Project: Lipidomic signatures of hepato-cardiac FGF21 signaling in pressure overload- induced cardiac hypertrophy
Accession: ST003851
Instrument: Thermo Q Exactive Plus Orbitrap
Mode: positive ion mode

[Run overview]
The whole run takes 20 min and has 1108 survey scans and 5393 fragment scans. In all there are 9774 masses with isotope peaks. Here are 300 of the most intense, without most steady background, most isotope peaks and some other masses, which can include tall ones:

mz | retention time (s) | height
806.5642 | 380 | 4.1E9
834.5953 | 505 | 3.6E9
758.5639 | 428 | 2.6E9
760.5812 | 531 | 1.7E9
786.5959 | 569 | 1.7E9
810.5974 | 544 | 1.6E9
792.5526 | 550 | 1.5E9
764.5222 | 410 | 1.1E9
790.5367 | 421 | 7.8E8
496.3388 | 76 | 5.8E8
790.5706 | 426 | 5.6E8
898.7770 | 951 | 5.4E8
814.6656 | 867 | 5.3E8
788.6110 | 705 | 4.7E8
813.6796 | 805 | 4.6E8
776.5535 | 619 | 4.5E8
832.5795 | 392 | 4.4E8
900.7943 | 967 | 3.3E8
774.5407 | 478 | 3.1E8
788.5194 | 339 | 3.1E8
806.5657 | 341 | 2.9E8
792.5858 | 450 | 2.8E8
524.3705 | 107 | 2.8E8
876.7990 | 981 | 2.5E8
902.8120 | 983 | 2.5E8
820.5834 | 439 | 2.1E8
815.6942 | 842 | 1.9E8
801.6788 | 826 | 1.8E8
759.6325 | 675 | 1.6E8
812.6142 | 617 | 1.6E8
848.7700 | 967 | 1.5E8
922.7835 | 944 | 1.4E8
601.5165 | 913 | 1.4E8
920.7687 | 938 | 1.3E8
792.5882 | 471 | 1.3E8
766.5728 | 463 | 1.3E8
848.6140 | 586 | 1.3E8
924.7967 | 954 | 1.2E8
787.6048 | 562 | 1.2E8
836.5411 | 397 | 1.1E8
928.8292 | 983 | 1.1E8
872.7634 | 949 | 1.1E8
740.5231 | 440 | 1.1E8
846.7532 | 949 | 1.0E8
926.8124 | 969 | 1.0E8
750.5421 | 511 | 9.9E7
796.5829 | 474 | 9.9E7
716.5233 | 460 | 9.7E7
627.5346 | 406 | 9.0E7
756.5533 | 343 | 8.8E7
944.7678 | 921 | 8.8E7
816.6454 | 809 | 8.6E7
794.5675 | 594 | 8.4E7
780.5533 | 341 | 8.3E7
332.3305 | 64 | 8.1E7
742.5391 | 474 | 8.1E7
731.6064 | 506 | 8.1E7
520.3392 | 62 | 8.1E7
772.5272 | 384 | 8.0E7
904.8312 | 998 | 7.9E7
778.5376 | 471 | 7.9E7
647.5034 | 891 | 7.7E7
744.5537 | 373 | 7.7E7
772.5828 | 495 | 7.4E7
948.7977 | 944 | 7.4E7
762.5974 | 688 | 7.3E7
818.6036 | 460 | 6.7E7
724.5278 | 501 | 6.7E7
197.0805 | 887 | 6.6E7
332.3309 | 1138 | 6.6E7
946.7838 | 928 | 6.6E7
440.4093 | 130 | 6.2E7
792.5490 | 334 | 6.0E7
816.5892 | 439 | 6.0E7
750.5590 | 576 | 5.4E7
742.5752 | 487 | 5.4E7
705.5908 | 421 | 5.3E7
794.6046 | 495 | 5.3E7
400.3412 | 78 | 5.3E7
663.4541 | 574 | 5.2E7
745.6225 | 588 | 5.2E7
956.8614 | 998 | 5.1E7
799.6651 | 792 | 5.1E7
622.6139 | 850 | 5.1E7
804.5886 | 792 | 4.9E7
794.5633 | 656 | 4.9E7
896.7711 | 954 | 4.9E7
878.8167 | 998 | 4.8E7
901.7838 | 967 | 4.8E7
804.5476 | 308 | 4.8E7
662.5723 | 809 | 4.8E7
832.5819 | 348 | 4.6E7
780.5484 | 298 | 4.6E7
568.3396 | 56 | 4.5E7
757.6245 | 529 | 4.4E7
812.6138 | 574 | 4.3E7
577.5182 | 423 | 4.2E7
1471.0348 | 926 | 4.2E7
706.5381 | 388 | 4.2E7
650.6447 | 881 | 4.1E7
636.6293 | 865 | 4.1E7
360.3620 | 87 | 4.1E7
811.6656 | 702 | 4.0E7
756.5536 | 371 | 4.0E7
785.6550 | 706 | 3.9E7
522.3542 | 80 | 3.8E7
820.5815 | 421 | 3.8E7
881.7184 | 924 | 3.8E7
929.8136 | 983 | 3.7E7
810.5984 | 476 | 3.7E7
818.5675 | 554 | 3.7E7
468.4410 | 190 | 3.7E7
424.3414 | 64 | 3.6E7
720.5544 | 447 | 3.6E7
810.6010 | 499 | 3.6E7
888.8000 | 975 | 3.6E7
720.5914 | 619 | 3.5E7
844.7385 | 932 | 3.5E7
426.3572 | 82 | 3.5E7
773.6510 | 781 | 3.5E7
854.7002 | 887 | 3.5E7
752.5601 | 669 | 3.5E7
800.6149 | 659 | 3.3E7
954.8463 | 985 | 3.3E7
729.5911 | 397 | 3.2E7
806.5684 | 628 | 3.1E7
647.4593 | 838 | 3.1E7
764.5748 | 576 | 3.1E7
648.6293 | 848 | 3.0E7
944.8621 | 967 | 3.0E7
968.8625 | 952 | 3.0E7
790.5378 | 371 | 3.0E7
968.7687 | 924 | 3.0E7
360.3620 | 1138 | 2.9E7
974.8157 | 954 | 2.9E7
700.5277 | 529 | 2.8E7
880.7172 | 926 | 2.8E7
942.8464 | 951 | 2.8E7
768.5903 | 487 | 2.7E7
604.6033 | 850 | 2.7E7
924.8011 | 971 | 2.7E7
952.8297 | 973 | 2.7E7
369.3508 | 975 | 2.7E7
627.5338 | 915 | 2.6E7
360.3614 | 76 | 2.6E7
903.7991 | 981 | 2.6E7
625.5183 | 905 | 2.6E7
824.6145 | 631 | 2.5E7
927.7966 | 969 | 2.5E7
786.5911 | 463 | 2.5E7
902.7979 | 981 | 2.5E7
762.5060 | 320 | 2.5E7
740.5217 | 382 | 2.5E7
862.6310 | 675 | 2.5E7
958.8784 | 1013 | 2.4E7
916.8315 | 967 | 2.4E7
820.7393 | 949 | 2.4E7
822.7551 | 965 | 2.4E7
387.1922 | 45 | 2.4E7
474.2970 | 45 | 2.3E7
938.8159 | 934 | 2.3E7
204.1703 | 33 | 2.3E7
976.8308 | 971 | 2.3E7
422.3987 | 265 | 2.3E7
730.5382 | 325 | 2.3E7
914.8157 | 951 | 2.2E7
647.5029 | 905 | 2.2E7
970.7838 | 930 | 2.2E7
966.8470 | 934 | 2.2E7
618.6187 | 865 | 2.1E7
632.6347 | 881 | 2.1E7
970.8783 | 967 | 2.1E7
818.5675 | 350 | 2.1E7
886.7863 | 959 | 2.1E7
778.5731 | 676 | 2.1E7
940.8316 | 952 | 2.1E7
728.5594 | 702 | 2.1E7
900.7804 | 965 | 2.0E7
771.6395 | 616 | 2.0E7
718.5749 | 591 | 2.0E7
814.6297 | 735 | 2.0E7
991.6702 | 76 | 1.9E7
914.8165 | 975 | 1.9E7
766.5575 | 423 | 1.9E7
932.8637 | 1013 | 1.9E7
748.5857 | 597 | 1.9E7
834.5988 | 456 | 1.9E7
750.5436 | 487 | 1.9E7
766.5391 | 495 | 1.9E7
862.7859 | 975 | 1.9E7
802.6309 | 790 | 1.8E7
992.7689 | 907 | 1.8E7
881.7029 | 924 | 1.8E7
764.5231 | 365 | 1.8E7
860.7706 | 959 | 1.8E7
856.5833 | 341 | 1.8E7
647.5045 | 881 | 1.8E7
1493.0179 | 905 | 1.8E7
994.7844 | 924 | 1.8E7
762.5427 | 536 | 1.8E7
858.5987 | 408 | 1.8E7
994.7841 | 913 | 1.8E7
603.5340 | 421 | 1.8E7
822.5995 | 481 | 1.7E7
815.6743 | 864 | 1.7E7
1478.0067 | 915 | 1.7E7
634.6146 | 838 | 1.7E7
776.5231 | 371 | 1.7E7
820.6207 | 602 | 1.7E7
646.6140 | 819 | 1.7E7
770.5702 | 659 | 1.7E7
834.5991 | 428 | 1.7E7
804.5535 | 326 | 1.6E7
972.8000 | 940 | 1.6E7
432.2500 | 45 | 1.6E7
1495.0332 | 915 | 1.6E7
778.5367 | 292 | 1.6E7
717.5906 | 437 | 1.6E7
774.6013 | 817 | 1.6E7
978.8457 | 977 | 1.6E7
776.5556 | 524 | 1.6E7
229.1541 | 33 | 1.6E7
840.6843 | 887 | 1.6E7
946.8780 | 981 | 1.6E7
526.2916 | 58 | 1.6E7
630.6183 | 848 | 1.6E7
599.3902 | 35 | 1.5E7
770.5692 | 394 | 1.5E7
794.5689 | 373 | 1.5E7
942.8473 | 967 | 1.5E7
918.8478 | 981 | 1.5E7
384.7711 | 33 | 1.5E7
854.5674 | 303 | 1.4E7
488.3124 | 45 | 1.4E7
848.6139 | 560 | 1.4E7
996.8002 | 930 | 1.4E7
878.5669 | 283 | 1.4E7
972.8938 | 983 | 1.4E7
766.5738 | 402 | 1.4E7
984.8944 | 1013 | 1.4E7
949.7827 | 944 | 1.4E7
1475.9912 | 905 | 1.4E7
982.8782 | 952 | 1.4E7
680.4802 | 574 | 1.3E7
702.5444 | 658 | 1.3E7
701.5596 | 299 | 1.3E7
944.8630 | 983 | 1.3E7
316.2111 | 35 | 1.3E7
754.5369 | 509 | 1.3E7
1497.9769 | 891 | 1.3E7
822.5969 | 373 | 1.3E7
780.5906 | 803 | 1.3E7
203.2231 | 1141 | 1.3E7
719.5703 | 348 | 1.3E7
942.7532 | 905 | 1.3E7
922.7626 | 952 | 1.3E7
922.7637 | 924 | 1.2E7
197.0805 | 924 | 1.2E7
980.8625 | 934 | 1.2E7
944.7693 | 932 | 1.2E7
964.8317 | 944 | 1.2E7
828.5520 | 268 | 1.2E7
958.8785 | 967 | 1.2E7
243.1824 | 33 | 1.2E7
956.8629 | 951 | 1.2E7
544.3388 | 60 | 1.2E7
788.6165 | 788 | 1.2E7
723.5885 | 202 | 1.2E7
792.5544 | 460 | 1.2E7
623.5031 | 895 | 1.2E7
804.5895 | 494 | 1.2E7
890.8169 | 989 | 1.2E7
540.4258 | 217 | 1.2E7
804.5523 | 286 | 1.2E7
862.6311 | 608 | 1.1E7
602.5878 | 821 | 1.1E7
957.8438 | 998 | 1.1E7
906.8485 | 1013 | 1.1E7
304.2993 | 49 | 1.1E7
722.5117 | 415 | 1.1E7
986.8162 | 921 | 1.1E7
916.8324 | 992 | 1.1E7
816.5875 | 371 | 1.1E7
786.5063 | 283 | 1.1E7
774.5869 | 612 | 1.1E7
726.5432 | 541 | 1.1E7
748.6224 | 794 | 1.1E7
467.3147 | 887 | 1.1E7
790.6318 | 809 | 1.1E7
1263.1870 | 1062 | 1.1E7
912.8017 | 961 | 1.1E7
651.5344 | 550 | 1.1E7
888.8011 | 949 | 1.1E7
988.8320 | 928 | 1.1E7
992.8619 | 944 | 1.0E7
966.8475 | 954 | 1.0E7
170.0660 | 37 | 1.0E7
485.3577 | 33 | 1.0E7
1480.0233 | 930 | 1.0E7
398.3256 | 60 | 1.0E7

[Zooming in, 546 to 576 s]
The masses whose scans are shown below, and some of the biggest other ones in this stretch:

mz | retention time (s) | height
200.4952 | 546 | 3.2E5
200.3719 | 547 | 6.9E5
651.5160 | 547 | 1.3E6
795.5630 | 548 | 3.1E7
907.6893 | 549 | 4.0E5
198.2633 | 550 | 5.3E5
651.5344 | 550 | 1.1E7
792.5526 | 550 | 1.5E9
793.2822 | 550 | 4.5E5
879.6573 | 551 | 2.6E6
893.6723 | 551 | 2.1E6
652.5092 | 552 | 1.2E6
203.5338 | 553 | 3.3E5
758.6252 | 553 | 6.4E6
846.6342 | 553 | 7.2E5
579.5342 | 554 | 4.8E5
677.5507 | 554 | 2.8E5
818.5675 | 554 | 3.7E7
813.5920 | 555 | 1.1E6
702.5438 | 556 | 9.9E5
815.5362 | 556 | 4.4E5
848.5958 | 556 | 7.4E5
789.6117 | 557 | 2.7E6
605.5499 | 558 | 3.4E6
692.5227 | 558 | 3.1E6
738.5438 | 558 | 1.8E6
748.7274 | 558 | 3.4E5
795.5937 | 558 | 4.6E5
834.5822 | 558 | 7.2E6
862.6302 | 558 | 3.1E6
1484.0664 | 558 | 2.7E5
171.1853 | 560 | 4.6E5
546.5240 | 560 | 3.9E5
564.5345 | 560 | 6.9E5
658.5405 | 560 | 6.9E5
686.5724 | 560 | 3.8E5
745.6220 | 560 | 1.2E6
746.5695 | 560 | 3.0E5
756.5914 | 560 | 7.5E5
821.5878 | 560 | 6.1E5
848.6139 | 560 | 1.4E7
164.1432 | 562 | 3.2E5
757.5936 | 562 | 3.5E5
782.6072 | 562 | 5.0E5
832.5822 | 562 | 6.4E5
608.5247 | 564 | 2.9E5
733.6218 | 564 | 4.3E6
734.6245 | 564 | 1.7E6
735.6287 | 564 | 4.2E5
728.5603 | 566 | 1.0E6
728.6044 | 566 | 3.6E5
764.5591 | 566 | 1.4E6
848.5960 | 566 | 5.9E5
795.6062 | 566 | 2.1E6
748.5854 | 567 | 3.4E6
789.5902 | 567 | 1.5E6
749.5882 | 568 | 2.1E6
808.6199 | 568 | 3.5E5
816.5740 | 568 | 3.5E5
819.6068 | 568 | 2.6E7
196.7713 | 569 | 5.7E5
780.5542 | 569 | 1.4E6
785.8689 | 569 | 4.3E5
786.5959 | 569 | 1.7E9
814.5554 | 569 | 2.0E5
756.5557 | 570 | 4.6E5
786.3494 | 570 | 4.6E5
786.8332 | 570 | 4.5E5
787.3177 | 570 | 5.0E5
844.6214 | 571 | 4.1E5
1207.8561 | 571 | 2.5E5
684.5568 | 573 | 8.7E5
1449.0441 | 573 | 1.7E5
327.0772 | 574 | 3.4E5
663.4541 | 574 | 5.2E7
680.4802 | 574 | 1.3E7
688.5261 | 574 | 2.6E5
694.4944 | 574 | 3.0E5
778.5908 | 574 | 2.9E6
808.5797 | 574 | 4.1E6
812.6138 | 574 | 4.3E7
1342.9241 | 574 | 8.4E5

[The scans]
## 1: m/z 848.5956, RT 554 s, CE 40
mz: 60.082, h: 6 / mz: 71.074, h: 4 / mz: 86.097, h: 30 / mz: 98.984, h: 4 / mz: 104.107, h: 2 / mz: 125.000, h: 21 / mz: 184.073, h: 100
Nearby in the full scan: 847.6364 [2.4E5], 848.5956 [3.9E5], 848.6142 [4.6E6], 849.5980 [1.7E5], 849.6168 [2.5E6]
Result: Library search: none. No confident formula. Low-mass fragments fit 86.097 C5H12N+, 60.082 C3H10N+. The spectrum may be mixed.

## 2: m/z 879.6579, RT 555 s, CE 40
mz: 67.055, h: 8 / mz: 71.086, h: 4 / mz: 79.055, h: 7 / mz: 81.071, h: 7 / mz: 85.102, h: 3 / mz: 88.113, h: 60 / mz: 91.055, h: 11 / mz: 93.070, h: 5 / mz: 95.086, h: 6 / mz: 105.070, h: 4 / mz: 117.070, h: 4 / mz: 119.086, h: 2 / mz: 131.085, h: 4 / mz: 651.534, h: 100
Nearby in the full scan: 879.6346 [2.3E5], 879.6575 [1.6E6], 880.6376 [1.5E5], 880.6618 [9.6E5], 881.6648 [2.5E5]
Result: Tentative composition C50H92N2O8P+. This ion alone may not settle the call. Confidence 0.56.
Fragment ions:
  117.070 C9H9+
  105.070 C8H9+
  95.086 C7H11+
  93.070 C7H9+
  91.055 C7H7+
  88.113 C5H14N+
  81.071 C6H9+
  79.055 C6H7+
  67.055 C5H7+

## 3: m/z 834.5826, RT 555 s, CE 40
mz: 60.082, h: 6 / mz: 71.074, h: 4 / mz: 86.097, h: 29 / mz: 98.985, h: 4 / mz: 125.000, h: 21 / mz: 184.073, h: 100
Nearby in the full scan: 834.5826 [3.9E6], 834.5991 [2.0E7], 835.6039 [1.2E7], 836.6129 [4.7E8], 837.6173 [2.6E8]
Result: Tentatively the lipid PC 36:2;O3 (C44H84NO11P, [M+H]+). Confidence 0.53. The spectrum may be mixed.
Fragment ions:
  125.000 C2H6O4P+
  98.985 H4O4P+
  86.097 C5H12N+
  60.082 C3H10N+

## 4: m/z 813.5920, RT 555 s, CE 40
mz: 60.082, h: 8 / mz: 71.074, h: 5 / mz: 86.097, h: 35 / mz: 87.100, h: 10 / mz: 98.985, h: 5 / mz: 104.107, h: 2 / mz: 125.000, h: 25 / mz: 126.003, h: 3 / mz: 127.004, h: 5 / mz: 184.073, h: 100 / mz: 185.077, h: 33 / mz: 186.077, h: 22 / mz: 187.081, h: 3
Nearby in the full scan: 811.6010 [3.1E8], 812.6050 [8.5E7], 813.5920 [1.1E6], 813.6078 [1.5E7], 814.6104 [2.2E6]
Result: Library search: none. No confident formula. Low-mass fragments fit 86.097 C5H12N+, 60.082 C3H10N+. The spectrum may be mixed.

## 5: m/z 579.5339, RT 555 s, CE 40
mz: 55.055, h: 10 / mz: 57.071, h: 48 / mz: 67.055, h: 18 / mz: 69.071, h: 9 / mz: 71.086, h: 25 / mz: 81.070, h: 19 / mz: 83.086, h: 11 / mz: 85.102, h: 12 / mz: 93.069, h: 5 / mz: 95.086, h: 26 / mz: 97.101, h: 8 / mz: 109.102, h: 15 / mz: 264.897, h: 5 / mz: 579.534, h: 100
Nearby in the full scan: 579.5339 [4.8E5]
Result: Ion C37H71O4+, likely [M+H-H2O]+ of C37H72O5; structure open. Confidence 0.84. Class: Glycerolipids.
Fragment ions:
  579.534 C37H71O4+ precursor
  109.102 C8H13+
  97.101 C7H13+
  95.086 C7H11+
  93.069 C7H9+
  85.102 C6H13+
  83.086 C6H11+
  81.070 C6H9+
  71.086 C5H11+
  69.071 C5H9+
  67.055 C5H7+
  57.071 C4H9+
  55.055 C4H7+

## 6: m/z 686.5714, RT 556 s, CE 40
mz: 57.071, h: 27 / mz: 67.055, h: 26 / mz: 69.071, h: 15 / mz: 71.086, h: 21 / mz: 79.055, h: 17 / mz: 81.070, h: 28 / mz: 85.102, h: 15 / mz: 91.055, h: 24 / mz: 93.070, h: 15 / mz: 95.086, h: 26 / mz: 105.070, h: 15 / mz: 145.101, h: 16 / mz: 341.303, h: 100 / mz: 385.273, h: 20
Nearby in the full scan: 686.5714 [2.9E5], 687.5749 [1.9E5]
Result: [M+NH4]+ of DG 18:0_22:6, C43H72O5 (rule-based lipid annotation).
Fragment ions:
  385.273 C25H37O3+
  145.101 C11H13+
  105.070 C8H9+
  95.086 C7H11+
  93.070 C7H9+
  91.055 C7H7+
  85.102 C6H13+
  81.070 C6H9+
  79.055 C6H7+
  71.086 C5H11+
  69.071 C5H9+
  67.055 C5H7+
  57.071 C4H9+

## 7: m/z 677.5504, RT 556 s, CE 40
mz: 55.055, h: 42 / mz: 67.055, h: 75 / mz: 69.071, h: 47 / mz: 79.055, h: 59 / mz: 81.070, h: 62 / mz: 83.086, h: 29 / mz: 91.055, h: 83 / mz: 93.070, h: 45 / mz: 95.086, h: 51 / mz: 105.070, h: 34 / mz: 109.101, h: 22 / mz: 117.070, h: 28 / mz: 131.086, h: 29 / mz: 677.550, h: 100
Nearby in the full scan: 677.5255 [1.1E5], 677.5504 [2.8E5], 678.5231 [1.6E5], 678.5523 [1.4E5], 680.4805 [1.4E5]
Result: Tentative composition C45H73O4+. Confidence 0.84.
Fragment ions:
  677.550 C45H73O4+ precursor
  131.086 C10H11+
  117.070 C9H9+
  109.101 C8H13+
  105.070 C8H9+
  95.086 C7H11+
  93.070 C7H9+
  91.055 C7H7+
  83.086 C6H11+
  81.070 C6H9+
  79.055 C6H7+
  69.071 C5H9+
  67.055 C5H7+
  55.055 C4H7+

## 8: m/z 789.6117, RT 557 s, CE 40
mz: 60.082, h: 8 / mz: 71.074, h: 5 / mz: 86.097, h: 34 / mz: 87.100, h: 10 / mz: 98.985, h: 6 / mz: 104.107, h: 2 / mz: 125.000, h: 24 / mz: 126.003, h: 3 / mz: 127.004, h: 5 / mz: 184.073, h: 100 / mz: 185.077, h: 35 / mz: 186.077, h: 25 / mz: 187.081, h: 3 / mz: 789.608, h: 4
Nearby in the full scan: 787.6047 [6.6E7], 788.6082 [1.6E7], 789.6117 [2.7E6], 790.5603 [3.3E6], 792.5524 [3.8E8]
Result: Tentatively the lipid PC 33:0 (C41H82NO8P, [M+CH3CN+H]+). This ion alone may not settle the call. Confidence 0.57.
Fragment ions:
  789.608 C43H86N2O8P+ precursor
  125.000 C2H6O4P+
  98.985 H4O4P+
  86.097 C5H12N+
  60.082 C3H10N+

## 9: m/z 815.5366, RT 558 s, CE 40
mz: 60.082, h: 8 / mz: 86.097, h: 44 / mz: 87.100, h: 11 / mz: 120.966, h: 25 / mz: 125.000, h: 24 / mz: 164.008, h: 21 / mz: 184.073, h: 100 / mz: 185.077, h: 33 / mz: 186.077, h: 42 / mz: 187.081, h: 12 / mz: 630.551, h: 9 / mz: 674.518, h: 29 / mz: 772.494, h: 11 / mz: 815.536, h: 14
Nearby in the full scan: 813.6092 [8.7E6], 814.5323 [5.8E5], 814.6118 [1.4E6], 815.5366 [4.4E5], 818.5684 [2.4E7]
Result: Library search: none. No confident formula. Precursor loses C2H8NO4P to 674.518. Low-mass fragments fit 86.097 C5H12N+, 60.082 C3H10N+.

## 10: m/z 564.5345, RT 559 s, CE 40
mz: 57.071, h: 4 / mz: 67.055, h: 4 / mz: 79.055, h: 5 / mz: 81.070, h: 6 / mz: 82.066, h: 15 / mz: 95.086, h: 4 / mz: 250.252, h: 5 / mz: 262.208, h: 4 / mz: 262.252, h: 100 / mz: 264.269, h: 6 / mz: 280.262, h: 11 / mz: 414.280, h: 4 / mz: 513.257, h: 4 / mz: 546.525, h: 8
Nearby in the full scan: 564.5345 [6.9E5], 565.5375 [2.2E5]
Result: Tentatively the lipid Cer 36:2;O2 (C36H69NO3, [M+H]+). Confidence 0.52.
Fragment ions:
  546.525 C36H68NO2+ (loss of H2O)
  264.269 C18H34N+
  262.252 C18H32N+
  95.086 C7H11+
  82.066 C5H8N+
  81.070 C6H9+
  79.055 C6H7+

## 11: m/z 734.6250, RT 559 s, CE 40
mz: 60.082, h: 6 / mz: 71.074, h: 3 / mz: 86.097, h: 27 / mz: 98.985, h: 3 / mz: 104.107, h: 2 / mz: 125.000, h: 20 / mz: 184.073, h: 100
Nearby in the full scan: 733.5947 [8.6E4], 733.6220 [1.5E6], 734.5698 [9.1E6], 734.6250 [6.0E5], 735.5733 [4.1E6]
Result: [M+H]+ of SM 36:0;O2, C41H85N2O6P. The selected precursor is its M+1 isotope peak. Confidence 0.93. The spectrum may be mixed.

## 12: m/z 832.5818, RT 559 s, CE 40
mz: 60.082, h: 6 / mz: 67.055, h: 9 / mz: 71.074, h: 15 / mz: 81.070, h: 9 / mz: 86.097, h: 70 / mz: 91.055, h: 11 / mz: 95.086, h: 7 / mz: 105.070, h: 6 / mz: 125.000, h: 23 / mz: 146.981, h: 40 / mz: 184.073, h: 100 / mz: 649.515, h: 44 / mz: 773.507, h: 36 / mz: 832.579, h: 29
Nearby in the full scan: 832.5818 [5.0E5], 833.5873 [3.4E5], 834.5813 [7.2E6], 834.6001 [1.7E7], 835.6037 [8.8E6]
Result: Tentative composition C46H84NNaO8P+. Confidence 0.57. Class: Glycerophospholipids.
Fragment ions:
  832.579 C46H84NNaO8P+ precursor
  773.507 C43H75NaO8P+ (loss of C3H9N)
  146.981 C2H5NaO4P+
  105.070 C8H9+
  95.086 C7H11+
  91.055 C7H7+
  86.097 C5H12N+
  81.070 C6H9+
  67.055 C5H7+
  60.082 C3H10N+

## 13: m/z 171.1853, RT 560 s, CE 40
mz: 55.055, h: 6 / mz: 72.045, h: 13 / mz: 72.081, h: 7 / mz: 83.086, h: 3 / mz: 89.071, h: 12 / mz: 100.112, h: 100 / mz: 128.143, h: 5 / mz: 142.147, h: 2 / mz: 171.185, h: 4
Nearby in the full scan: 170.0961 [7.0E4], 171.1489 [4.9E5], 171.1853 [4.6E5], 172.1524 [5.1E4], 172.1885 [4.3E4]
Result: Ion C10H23N2+, likely [M+H]+ of C10H22N2; structure open. Confidence 0.89. The spectrum may be mixed.
Fragment ions:
  171.185 C10H23N2+ precursor
  128.143 C8H18N+ (loss of C2H5N)
  100.112 C6H14N+ (loss of C4H9N)
  72.081 C4H10N+ (loss of C6H13N)
  55.055 C4H7+ (loss of C6H16N2)

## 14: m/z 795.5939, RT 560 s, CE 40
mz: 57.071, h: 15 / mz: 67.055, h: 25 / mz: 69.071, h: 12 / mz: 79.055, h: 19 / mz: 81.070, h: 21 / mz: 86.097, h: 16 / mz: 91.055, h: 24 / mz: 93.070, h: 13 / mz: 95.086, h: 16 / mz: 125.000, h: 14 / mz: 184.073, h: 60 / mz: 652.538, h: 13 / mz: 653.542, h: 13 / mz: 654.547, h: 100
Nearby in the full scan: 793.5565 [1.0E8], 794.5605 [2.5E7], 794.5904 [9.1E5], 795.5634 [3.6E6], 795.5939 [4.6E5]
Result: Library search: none. No confident formula. Low-mass fragments fit 95.086 C7H11+, 93.070 C7H9+, 91.055 C7H7+, 86.097 C5H12N+, 81.070 C6H9+, 79.055 C6H7+, 69.071 C5H9+, 67.055 C5H7+, 57.071 C4H9+. Often a marker: 91.055 (benzyl or tropylium); isomers are possible. The spectrum may be mixed.

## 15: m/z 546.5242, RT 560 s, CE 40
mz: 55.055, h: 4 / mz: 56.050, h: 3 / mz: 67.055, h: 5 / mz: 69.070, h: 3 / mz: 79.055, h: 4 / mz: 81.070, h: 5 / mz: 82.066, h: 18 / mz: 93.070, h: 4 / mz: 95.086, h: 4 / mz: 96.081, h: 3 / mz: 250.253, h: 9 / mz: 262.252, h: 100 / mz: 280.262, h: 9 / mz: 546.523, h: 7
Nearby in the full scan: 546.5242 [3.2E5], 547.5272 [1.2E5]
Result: Appears at about the same time as scan 10, and together they fit one molecule, C36H69NO3, as [M+H]+ there and [M+H-H2O]+ here. Tentatively the lipid Cer 36:2;O2 (C36H69NO3, [M+H-H2O]+). Confidence 0.68.
Fragment ions:
  546.523 C36H68NO2+ precursor
  262.252 C18H32N+
  250.253 C17H32N+
  93.070 C7H9+
  82.066 C5H8N+
  81.070 C6H9+
  67.055 C5H7+
  55.055 C4H7+

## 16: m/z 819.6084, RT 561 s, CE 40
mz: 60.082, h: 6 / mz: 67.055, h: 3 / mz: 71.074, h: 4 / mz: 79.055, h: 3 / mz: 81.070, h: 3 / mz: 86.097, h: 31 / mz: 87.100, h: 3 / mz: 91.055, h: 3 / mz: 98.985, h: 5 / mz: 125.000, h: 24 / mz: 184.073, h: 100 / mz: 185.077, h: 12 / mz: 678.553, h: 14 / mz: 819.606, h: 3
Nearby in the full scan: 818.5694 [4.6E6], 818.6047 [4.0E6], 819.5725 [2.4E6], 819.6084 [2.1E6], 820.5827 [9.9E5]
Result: Probably PC O-40:7, C48H84NO7P, as [M+H]+. The selected precursor is its M+1 isotope peak. Confidence 0.85. The spectrum may be mixed.

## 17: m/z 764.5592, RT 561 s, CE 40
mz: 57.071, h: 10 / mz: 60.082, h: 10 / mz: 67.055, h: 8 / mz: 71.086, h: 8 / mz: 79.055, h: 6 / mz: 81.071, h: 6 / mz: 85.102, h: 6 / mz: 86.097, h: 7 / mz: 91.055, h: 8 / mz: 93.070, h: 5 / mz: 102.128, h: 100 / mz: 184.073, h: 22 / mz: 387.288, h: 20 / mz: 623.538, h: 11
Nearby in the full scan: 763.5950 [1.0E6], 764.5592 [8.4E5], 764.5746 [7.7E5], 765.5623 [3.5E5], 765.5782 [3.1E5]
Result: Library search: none. No confident formula. Low-mass fragments fit 102.128 C6H16N+, 91.055 C7H7+, 86.097 C5H12N+, 85.102 C6H13+, 81.071 C6H9+, 79.055 C6H7+, 71.086 C5H11+, 67.055 C5H7+, 60.082 C3H10N+, 57.071 C4H9+. The spectrum may be mixed.

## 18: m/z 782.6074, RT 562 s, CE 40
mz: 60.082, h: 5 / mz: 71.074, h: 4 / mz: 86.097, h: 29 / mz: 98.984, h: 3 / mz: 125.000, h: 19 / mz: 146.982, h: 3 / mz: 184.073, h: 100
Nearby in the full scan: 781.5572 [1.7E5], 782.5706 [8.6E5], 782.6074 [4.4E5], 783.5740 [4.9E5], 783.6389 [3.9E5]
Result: Tentative composition C45H85NO7P+. The spectrum may be mixed.
Fragment ions:
  125.000 C2H6O4P+
  86.097 C5H12N+
  60.082 C3H10N+

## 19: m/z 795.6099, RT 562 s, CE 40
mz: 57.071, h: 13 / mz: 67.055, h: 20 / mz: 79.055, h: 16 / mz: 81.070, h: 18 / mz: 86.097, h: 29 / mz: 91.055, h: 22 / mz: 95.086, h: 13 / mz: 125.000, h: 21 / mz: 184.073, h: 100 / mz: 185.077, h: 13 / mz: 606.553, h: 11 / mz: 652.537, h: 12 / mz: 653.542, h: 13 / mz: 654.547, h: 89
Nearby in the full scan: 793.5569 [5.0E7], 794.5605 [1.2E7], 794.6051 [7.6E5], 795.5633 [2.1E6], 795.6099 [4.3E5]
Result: Probably PC O-38:5, C46H84NO7P, as [M+H]+. The selected precursor is its M+1 isotope peak. Confidence 0.88. The spectrum may be mixed.

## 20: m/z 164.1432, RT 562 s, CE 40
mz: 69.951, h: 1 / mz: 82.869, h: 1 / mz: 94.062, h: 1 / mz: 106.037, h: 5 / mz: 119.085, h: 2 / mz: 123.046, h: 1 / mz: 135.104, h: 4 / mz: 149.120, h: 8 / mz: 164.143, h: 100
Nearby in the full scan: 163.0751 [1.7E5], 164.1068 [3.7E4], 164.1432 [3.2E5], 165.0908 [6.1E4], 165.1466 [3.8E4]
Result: Ion C11H18N+, likely [M+H]+ of C11H17N; structure open. This scan alone may not settle the call. Confidence 0.77.
Fragment ions:
  164.143 C11H18N+ precursor
  149.120 C10H15N+•
  135.104 C9H13N+•
  119.085 C9H11+ (loss of C2H7N)
Structure candidates for C11H17N [M+H]+, most likely first:
  3,3-dimethyl-5,6,7,8-tetrahydro-2H-quinoline, CC1(C)C=C2CCCCC2=NC1, p=11%
  5-ethenyl-6-ethyl-N-methylcyclohexa-1,5-dien-1-amine, C=CC1=C(CC)C(NC)=CCC1, p=6%
  7-ethyl-N,N-dimethylcyclohepta-1,4,6-trien-1-amine, CCC1=CC=CCC=C1N(C)C, p=5%
  2,4,6-triethylpyridine, CCc1cc(CC)nc(CC)c1, p=4%
  none of these, p=74%

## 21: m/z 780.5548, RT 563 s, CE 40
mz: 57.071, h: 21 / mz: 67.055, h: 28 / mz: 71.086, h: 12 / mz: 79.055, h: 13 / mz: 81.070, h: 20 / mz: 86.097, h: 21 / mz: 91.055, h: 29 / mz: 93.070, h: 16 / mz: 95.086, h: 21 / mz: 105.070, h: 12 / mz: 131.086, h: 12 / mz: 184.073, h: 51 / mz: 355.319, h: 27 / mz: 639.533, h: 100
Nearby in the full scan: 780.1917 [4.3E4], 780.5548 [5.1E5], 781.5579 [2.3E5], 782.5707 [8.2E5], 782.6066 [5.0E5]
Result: Tentative composition C42H80NNaO8P+. This ion alone may not settle the call. Confidence 0.79.
Fragment ions:
  639.533 C40H72NaO4+ (loss of C2H8NO4P)
  131.086 C10H11+
  105.070 C8H9+
  95.086 C7H11+
  93.070 C7H9+
  91.055 C7H7+
  86.097 C5H12N+
  81.070 C6H9+
  79.055 C6H7+
  71.086 C5H11+
  67.055 C5H7+
  57.071 C4H9+

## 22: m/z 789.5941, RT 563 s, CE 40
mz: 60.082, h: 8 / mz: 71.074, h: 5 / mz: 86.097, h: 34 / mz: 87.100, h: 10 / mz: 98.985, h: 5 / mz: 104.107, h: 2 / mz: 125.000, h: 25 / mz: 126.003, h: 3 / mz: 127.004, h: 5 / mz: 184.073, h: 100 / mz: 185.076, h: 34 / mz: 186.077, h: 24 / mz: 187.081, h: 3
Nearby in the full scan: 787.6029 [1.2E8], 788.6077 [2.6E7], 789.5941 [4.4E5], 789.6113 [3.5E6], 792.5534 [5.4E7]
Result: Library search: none. No confident formula. Low-mass fragments fit 86.097 C5H12N+, 60.082 C3H10N+. The spectrum may be mixed.

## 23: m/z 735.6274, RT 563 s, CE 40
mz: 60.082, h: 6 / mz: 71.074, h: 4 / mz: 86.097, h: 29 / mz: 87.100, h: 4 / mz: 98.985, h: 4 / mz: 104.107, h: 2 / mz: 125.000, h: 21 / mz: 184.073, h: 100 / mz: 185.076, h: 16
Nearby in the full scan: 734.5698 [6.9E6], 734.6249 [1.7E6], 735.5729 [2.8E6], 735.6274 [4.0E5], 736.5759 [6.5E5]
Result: Probably SM 36:0;O2, C41H85N2O6P, as [M+H]+. The selected precursor is its M+2 isotope peak. Confidence 0.80. The spectrum may be mixed.

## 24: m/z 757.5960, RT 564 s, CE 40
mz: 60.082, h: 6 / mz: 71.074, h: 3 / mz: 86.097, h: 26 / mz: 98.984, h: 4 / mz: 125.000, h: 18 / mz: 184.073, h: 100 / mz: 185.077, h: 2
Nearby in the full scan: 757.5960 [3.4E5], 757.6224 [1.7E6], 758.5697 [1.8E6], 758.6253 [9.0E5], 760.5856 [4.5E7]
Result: Tentative composition C43H83NO7P+. The spectrum may be mixed.

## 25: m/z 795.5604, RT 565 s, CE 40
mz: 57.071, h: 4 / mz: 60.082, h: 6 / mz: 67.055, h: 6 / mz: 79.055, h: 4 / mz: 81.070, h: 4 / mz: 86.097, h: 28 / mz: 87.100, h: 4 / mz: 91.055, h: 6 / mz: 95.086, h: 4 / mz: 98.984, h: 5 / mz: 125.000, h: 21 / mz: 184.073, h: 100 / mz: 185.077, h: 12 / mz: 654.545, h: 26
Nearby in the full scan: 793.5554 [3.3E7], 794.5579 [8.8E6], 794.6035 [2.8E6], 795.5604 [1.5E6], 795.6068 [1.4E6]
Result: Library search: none. No confident formula. Precursor loses C2H8NO4P to 654.545. Low-mass fragments fit 91.055 C7H7+, 86.097 C5H12N+, 67.055 C5H7+, 60.082 C3H10N+.

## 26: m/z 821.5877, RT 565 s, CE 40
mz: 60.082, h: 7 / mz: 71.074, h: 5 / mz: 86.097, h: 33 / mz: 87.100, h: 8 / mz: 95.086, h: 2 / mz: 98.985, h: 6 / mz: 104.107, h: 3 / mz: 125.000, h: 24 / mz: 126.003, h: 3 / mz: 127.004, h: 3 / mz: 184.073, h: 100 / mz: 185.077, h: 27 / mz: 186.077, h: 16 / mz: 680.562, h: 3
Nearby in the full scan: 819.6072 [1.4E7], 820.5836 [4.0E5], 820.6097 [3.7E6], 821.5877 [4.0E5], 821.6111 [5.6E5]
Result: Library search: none. No confident formula. Low-mass fragments fit 86.097 C5H12N+, 60.082 C3H10N+. The spectrum may be mixed.

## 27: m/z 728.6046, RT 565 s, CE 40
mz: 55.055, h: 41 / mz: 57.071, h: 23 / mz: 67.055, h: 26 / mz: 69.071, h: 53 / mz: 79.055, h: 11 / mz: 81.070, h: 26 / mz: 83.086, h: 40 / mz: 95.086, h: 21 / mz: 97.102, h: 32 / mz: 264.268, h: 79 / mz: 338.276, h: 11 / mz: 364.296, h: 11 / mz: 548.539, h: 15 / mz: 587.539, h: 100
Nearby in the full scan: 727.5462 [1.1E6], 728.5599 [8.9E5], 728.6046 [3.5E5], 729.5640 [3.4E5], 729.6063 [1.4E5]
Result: Ion C42H82NO8+, likely [M+H]+ of C42H81NO8; structure open. This scan alone may not settle the call. Confidence 0.86. The spectrum may be mixed.
Fragment ions:
  587.539 C39H71O3+
  548.539 C36H70NO2+ (loss of C6H12O6)
  264.268 C18H34N+
  97.102 C7H13+
  95.086 C7H11+
  83.086 C6H11+
  81.070 C6H9+
  79.055 C6H7+
  69.071 C5H9+
  67.055 C5H7+
  57.071 C4H9+
  55.055 C4H7+

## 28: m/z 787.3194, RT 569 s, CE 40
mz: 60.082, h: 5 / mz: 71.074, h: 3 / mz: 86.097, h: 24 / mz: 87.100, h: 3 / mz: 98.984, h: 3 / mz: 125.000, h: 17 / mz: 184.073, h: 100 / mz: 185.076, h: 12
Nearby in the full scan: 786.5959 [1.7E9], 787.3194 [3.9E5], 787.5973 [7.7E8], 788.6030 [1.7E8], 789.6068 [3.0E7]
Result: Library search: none. No confident formula. Low-mass fragments fit 86.097 C5H12N+, 60.082 C3H10N+. The spectrum may be mixed.

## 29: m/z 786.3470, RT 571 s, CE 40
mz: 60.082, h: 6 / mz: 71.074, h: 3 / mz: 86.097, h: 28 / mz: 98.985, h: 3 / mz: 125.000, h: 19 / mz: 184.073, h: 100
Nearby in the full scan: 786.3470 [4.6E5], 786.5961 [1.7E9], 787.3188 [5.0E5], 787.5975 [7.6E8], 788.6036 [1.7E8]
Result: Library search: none. No confident formula. Low-mass fragments fit 86.097 C5H12N+, 60.082 C3H10N+. The spectrum may be mixed.

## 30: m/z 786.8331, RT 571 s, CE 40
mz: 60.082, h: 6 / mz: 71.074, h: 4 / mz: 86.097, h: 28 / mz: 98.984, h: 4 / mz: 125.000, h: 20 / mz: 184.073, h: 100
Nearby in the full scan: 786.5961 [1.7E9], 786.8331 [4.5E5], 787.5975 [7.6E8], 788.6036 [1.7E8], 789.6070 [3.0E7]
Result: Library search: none. No confident formula. Low-mass fragments fit 86.097 C5H12N+, 60.082 C3H10N+. The spectrum may be mixed.

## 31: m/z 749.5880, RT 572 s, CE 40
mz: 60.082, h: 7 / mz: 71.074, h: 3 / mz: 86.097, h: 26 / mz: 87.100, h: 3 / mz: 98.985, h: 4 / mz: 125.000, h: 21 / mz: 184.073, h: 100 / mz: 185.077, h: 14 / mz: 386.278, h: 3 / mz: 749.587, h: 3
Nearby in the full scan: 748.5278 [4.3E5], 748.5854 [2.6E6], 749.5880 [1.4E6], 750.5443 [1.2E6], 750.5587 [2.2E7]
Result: Probably PC 33:0, C41H82NO8P, as [M+H]+. The selected precursor is its M+1 isotope peak. Confidence 0.90.

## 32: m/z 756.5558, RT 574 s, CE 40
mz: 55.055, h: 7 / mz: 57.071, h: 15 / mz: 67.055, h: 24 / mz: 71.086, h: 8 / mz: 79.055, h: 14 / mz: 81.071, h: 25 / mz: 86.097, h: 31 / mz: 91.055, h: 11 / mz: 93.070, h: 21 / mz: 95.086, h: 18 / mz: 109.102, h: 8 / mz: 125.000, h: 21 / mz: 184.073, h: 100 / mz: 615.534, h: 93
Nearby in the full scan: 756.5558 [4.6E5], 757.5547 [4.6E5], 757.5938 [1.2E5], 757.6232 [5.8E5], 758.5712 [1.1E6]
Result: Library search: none. No confident formula. Low-mass fragments fit 109.102 C8H13+, 95.086 C7H11+, 93.070 C7H9+, 91.055 C7H7+, 86.097 C5H12N+, 81.071 C6H9+, 79.055 C6H7+, 71.086 C5H11+, 67.055 C5H7+, 57.071 C4H9+, 55.055 C4H7+.

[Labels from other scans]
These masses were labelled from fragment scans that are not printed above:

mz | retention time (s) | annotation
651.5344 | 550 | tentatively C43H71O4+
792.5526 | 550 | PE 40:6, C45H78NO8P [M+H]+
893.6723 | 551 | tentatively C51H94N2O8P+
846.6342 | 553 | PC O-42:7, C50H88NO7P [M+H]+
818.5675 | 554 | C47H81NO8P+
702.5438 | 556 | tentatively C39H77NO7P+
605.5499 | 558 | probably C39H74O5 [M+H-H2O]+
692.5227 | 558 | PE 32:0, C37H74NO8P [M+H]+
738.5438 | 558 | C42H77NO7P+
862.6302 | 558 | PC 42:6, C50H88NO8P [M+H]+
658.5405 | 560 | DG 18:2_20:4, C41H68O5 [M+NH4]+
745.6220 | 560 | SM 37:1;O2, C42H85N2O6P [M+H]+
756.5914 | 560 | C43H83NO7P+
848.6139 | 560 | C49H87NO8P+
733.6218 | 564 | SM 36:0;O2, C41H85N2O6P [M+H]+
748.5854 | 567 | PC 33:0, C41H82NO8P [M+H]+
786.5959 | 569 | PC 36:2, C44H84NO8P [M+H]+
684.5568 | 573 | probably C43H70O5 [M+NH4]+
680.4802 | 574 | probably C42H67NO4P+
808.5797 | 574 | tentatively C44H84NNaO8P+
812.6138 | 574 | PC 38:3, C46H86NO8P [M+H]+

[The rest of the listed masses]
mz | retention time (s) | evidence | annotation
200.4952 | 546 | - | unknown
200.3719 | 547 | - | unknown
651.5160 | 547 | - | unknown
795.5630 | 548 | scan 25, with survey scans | probably an isotope peak of 792.5526
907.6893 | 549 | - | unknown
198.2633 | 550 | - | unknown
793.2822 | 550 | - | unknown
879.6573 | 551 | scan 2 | tentatively C50H92N2O8P+
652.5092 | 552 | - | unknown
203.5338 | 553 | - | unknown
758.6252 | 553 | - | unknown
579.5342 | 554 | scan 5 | probably C37H72O5 [M+H-H2O]+
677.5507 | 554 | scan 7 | tentatively C45H73O4+
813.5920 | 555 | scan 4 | unknown
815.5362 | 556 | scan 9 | unknown
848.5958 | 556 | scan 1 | unknown
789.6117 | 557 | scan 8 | tentatively PC 33:0, C41H82NO8P [M+CH3CN+H]+
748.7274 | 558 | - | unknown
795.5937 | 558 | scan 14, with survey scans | probably an isotope peak of 794.5902
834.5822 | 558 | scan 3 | tentatively PC 36:2;O3, C44H84NO11P [M+H]+ (the spectrum may be mixed)
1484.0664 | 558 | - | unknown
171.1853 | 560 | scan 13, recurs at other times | probably C10H22N2 [M+H]+ (the spectrum may be mixed) (perhaps background, or a peak's tail)
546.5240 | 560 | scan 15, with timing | probably [M+H-H2O]+ of the molecule that gives 564.5345 (tentatively Cer 36:2;O2)
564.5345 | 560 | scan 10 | tentatively Cer 36:2;O2, C36H69NO3 [M+H]+
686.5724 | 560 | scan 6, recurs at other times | DG 18:0_22:6, C43H72O5 [M+NH4]+ (perhaps background, or a peak's tail)
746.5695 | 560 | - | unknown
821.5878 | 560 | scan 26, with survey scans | probably an isotope peak of 820.5828
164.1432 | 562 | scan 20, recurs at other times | probably C11H17N [M+H]+ (perhaps background, or a peak's tail)
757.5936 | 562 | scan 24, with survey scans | probably an isotope peak of 756.5914
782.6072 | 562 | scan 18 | tentatively C45H85NO7P+ (the spectrum may be mixed)
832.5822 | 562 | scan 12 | tentatively C46H84NNaO8P+
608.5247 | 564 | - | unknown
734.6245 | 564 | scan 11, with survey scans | probably an isotope peak of 733.6218
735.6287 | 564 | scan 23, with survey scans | probably an isotope peak of 733.6218
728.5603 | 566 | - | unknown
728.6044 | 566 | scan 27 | probably C42H81NO8 [M+H]+ (the spectrum may be mixed)
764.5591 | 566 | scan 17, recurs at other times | unknown (perhaps background, or a peak's tail)
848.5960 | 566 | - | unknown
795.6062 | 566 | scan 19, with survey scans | probably an isotope peak of 794.6027
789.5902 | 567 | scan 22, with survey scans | probably an isotope peak of 786.5959
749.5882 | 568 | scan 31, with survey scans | probably an isotope peak of 748.5854
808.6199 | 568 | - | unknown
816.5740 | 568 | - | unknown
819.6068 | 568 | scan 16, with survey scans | probably an isotope peak of 818.6034
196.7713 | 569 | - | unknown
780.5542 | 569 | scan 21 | tentatively C42H80NNaO8P+
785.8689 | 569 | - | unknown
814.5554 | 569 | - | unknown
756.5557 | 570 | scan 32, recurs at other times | unknown (perhaps background, or a peak's tail)
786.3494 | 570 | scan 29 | unknown
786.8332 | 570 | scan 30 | unknown
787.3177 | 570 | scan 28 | unknown
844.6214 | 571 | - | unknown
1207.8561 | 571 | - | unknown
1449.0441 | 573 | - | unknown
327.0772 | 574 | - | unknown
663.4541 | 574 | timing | probably [M+H]+ of the molecule that gives 680.4802 (C42H63O4P)
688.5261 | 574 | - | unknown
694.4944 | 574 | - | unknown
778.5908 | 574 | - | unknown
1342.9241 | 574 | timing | probably [2M+NH4]+ of the molecule that gives 680.4802 (C42H63O4P)

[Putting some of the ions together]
- At 560 s, 2 masses probably come from one molecule, tentatively Cer 36:2;O2 (C36H69NO3): 564.5345 [M+H]+ and 546.5240 [M+H-H2O]+.
- At 574 s, 3 masses probably come from one molecule, C42H63O4P: 680.4802 [M+NH4]+, 663.4541 [M+H]+ and 1342.9241 [2M+NH4]+.